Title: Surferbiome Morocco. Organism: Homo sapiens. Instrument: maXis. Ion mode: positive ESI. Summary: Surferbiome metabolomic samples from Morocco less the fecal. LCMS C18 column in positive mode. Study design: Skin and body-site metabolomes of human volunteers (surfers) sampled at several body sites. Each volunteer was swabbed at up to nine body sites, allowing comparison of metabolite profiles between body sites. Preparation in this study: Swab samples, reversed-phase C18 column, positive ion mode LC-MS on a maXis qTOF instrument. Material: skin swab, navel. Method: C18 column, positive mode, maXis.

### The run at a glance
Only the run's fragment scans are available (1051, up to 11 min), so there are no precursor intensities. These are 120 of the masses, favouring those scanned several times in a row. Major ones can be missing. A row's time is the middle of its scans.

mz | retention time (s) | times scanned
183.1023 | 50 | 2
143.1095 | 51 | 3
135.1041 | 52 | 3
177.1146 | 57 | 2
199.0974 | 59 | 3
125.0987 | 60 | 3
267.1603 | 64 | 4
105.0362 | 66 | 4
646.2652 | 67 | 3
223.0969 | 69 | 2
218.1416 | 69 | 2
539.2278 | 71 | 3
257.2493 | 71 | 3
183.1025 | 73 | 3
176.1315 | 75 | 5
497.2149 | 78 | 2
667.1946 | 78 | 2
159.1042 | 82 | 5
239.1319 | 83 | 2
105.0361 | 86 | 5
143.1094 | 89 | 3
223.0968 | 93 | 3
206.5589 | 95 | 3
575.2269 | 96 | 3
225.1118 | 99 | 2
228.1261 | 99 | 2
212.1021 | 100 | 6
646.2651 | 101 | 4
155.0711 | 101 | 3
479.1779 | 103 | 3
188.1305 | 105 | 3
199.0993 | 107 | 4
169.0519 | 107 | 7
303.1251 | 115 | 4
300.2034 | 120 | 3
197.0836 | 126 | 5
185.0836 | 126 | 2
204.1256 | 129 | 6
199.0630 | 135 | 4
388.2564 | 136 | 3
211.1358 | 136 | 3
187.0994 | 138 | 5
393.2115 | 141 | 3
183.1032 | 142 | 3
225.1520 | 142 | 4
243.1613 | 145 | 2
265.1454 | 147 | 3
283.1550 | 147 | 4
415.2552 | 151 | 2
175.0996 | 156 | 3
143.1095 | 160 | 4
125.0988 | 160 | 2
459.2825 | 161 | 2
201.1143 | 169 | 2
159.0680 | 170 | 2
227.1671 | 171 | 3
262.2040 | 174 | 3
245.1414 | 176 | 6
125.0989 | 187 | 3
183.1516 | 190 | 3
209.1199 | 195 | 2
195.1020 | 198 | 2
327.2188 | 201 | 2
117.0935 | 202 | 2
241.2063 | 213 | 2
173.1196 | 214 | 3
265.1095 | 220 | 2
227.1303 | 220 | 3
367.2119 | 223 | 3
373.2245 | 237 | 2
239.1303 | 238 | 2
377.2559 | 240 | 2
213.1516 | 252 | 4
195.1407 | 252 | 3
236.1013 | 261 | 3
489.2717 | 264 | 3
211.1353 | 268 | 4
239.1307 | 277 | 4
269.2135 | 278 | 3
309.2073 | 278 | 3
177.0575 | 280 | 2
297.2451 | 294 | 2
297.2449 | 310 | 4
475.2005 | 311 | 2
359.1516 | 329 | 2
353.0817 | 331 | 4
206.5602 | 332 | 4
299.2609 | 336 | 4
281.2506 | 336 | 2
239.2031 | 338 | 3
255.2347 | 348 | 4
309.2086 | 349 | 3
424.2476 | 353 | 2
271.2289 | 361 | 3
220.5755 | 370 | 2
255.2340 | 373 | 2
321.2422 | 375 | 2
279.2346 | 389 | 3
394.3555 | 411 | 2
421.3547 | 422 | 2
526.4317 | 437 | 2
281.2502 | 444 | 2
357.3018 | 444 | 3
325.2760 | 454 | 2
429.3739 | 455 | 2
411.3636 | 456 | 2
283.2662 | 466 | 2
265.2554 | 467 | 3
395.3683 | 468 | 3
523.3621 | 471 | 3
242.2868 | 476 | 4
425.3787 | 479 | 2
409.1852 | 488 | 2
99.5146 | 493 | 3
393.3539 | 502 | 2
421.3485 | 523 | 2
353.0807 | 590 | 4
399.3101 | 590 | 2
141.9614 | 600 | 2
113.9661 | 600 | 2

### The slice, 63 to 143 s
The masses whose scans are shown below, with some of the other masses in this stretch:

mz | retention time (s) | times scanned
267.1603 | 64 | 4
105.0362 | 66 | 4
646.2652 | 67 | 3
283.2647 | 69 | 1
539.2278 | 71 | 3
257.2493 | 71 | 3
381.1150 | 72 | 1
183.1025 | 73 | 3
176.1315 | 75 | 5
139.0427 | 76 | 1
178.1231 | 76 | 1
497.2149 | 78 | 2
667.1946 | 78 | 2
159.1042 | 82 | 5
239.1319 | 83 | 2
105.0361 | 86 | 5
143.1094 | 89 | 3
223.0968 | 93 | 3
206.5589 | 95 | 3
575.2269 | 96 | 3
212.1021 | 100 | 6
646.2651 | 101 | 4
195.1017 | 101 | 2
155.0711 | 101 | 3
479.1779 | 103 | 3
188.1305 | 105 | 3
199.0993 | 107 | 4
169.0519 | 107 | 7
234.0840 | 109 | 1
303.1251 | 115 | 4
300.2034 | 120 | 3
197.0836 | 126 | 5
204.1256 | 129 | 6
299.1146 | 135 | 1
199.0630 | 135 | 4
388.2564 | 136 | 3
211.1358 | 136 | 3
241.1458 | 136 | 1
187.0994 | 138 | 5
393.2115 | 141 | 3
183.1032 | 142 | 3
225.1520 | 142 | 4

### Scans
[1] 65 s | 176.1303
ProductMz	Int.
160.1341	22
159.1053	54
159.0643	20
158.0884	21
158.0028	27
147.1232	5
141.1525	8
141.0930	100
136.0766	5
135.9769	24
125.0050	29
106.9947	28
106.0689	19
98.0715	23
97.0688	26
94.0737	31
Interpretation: Best ion formula, uncertain: C8H18NO3+.

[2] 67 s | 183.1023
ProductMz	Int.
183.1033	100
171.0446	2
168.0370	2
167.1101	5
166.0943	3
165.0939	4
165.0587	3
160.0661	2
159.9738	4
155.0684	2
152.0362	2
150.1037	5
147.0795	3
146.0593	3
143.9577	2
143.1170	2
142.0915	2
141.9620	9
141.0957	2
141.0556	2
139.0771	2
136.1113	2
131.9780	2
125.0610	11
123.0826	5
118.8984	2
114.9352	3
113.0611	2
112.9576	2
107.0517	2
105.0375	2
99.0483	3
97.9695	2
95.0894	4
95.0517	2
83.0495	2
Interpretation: Ion formula C10H15O3+; adduct and structure open.

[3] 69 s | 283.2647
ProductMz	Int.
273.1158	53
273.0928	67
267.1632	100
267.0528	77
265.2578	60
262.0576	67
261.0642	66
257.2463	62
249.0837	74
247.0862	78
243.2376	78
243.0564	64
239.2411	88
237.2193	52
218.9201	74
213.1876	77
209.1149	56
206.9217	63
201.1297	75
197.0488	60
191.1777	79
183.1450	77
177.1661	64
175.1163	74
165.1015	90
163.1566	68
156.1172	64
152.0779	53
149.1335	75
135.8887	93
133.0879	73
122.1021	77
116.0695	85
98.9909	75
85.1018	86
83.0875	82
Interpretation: Best ion formula, uncertain: C18H35O2+. Some main peaks are unassigned, so the spectrum may be mixed.

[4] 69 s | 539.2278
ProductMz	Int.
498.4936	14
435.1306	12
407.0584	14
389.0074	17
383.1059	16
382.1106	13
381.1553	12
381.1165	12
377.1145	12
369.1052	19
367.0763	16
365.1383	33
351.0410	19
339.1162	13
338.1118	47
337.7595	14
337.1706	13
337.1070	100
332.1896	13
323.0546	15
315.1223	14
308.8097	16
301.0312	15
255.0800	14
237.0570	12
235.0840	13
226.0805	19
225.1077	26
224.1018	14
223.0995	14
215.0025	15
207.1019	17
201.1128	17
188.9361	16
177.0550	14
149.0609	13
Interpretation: Not annotated.

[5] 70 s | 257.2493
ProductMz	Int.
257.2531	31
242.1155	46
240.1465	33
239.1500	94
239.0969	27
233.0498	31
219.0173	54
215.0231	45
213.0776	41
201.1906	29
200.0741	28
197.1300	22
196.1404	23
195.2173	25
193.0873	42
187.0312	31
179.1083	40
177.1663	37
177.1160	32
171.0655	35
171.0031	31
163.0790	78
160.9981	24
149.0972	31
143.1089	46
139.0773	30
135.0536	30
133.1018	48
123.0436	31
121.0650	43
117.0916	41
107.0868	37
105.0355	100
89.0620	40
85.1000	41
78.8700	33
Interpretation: Best ion formula, uncertain: C16H33O2+. Some main peaks are unassigned, so the spectrum may be mixed.

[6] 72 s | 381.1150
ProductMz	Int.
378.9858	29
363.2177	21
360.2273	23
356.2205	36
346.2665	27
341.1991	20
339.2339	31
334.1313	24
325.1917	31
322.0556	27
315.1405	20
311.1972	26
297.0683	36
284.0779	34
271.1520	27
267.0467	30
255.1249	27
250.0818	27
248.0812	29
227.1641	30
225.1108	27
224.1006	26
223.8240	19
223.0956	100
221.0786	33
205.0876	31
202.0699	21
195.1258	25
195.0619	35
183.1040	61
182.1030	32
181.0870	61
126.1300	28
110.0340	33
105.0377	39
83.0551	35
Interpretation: Candidate ion formulas, none certain: C17H21N2O6S+, score 0.08. Fragments with one fitting formula: 126.1300 C8H16N+.

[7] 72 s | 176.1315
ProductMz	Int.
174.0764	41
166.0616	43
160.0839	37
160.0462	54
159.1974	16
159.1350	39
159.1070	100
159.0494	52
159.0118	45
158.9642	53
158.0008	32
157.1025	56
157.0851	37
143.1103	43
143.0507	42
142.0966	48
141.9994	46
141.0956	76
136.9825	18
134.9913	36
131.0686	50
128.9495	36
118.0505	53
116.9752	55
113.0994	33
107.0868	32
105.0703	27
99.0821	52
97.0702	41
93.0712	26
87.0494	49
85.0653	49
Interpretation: Precursor loses H2O + NH3 to 141.0956. Fragments with one fitting formula: 107.0868 C8H11+.

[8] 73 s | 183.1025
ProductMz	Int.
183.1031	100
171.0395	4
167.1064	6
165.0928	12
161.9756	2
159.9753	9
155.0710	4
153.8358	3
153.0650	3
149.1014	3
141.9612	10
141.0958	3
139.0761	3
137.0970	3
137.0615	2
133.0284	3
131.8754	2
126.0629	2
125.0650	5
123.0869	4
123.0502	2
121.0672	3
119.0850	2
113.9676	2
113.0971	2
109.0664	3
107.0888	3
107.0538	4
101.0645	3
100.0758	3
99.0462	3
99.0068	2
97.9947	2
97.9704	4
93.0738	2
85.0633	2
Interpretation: Ion formula C10H15O3+; adduct and structure open.

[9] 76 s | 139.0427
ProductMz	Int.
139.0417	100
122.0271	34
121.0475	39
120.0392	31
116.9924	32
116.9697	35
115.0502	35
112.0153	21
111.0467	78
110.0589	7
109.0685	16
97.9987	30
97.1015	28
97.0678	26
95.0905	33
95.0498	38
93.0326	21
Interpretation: Precursor loses CO to 111.0467. Fragments with one fitting formula: 111.0467 C6H7O2+.

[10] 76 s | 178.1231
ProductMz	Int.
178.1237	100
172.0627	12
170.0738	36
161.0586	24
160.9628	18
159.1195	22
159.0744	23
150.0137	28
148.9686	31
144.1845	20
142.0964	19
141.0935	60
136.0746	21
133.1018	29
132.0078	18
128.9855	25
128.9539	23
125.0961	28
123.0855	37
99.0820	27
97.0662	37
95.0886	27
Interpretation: Best ion formula, uncertain: C11H16NO+. A better scan would help confirm this. Some main peaks are unassigned, so the spectrum may be mixed.

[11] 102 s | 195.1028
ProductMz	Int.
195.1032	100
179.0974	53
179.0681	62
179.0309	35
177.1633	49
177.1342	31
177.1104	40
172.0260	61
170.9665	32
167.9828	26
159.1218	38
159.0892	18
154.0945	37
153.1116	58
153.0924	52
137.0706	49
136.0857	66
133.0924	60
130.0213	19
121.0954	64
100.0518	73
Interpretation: Best ion formula, uncertain: C11H15O3+. A better scan would help confirm this. Some main peaks are unassigned, so the spectrum may be mixed.

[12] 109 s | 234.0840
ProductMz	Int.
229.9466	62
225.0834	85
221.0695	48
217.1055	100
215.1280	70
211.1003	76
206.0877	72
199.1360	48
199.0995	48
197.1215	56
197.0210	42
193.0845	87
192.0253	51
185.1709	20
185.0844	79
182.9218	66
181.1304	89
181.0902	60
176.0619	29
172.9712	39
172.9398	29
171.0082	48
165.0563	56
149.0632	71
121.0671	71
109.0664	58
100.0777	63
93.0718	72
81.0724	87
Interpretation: Precursor loses CO to 206.0877.

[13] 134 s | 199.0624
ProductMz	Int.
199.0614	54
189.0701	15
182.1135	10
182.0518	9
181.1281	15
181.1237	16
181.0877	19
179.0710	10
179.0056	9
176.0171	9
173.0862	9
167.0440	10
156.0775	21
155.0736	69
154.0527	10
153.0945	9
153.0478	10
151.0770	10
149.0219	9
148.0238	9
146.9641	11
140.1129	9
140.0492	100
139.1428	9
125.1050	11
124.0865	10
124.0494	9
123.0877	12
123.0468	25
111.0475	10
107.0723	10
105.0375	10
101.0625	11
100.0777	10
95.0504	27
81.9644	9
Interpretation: Tentatively Syringic acid, COc1cc(C(=O)O)cc(OC)c1O or a related isomer (C9H10O5, [M+H]+).

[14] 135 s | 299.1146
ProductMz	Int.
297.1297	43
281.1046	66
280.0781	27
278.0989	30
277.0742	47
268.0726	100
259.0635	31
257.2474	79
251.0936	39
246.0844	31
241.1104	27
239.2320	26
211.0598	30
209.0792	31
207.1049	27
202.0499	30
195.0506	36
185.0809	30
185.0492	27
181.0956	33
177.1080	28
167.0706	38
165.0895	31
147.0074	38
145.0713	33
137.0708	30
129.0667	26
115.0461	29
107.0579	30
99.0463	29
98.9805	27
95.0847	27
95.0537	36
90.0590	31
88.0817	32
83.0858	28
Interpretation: Precursor loses H2O to 281.1046, CH5N to 268.0726, C5H8O4 to 167.0706. Fragments with one fitting formula: 99.0463 C5H7O2+, 83.0858 C6H11+.

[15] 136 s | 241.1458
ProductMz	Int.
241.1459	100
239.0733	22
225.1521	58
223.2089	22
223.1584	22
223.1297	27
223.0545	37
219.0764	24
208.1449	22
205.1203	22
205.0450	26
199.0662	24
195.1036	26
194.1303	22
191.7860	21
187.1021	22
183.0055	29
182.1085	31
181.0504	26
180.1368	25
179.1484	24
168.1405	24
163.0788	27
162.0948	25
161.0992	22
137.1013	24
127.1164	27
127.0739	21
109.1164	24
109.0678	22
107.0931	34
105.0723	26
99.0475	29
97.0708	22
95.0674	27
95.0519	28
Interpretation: Best ion formula, uncertain: C13H21O4+. A better scan would help confirm this. Some main peaks are unassigned, so the spectrum may be mixed.

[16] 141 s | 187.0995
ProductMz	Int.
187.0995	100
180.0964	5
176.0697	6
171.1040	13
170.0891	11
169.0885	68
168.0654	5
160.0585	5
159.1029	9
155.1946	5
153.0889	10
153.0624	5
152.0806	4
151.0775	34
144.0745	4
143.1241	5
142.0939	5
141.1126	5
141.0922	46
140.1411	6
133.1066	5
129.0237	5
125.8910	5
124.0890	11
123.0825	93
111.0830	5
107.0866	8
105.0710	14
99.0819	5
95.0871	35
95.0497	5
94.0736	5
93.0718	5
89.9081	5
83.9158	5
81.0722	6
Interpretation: C9H15O4+; most likely C9H14O4 as [M+H]+. No structure assigned.
Assigned peaks:
  81.0722 C6H9+
  93.0718 C7H9+ (loss of C2H6O4)
  95.0497 C6H7O+ (loss of C3H8O3)
  95.0871 C7H11+ (loss of C2H4O4)
  99.0819 C6H11O+ (loss of C3H4O3)
  105.0710 C8H9+
  107.0866 C8H11+ (loss of CH4O4)
  111.0830 C7H11O+ (loss of C2H4O3)
  123.0825 C8H11O+ (loss of CH2O2 + H2O)
  141.0922 C8H13O2+ (loss of CH2O2)
  151.0775 C9H11O2+ (loss of 2 H2O)
  159.1029 C8H15O3+ (loss of CO)
  169.0885 C9H13O3+ (loss of H2O)
  187.0995 C9H15O4+ precursor
Structure candidates for C9H14O4 [M+H]+, most likely first:
  3-(7-oxooxepan-2-yl)propanoic acid, O=C(O)CCC1CCCCC(=O)O1 (0.06)
  not listed (0.94)

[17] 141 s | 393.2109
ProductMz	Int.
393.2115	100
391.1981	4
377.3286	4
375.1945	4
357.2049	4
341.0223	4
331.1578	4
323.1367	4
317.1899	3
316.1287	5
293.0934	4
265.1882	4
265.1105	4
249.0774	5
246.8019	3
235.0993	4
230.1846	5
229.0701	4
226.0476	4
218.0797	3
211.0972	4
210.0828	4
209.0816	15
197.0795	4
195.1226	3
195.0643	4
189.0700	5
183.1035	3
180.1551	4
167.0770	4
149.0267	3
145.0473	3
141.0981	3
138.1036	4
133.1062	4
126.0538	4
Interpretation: Best ion formula, uncertain: C16H34NaO9+. This ion alone may not settle the call.

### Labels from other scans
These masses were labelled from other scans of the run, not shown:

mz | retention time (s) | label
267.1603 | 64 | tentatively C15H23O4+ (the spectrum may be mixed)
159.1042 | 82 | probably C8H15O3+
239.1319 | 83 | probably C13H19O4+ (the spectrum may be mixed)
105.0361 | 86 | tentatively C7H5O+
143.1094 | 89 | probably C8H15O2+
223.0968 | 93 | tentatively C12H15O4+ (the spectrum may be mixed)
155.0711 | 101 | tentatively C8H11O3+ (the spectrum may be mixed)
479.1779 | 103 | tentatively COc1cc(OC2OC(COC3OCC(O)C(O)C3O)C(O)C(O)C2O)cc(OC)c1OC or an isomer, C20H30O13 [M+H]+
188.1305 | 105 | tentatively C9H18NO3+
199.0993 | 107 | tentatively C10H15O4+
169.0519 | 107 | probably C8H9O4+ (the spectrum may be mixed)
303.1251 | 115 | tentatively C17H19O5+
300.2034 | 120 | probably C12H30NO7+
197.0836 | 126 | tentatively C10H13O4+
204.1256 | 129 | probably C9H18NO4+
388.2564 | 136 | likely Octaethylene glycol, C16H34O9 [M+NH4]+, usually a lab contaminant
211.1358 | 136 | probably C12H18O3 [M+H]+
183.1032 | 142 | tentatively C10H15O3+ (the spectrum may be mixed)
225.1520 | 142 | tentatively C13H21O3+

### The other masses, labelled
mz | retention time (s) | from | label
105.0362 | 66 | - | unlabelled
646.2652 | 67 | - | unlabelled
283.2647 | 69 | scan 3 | tentatively C18H35O2+ (the spectrum may be mixed)
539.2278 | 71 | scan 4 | unlabelled
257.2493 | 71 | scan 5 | tentatively C16H33O2+ (the spectrum may be mixed)
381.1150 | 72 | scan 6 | unlabelled
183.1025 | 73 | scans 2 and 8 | probably C10H15O3+
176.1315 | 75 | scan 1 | tentatively C8H18NO3+
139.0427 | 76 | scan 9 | unlabelled
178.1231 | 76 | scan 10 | tentatively C11H16NO+ (the spectrum may be mixed)
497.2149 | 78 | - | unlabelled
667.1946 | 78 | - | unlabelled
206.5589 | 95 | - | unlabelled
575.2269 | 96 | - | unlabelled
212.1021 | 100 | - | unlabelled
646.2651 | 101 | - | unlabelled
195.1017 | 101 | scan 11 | tentatively C11H15O3+ (the spectrum may be mixed)
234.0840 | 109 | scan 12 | unlabelled
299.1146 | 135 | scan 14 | unlabelled
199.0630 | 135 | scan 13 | tentatively Syringic acid or an isomer, C9H10O5 [M+H]+
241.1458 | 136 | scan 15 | tentatively C13H21O4+ (the spectrum may be mixed)
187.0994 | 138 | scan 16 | probably C9H14O4 [M+H]+
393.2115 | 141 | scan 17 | tentatively C16H34NaO9+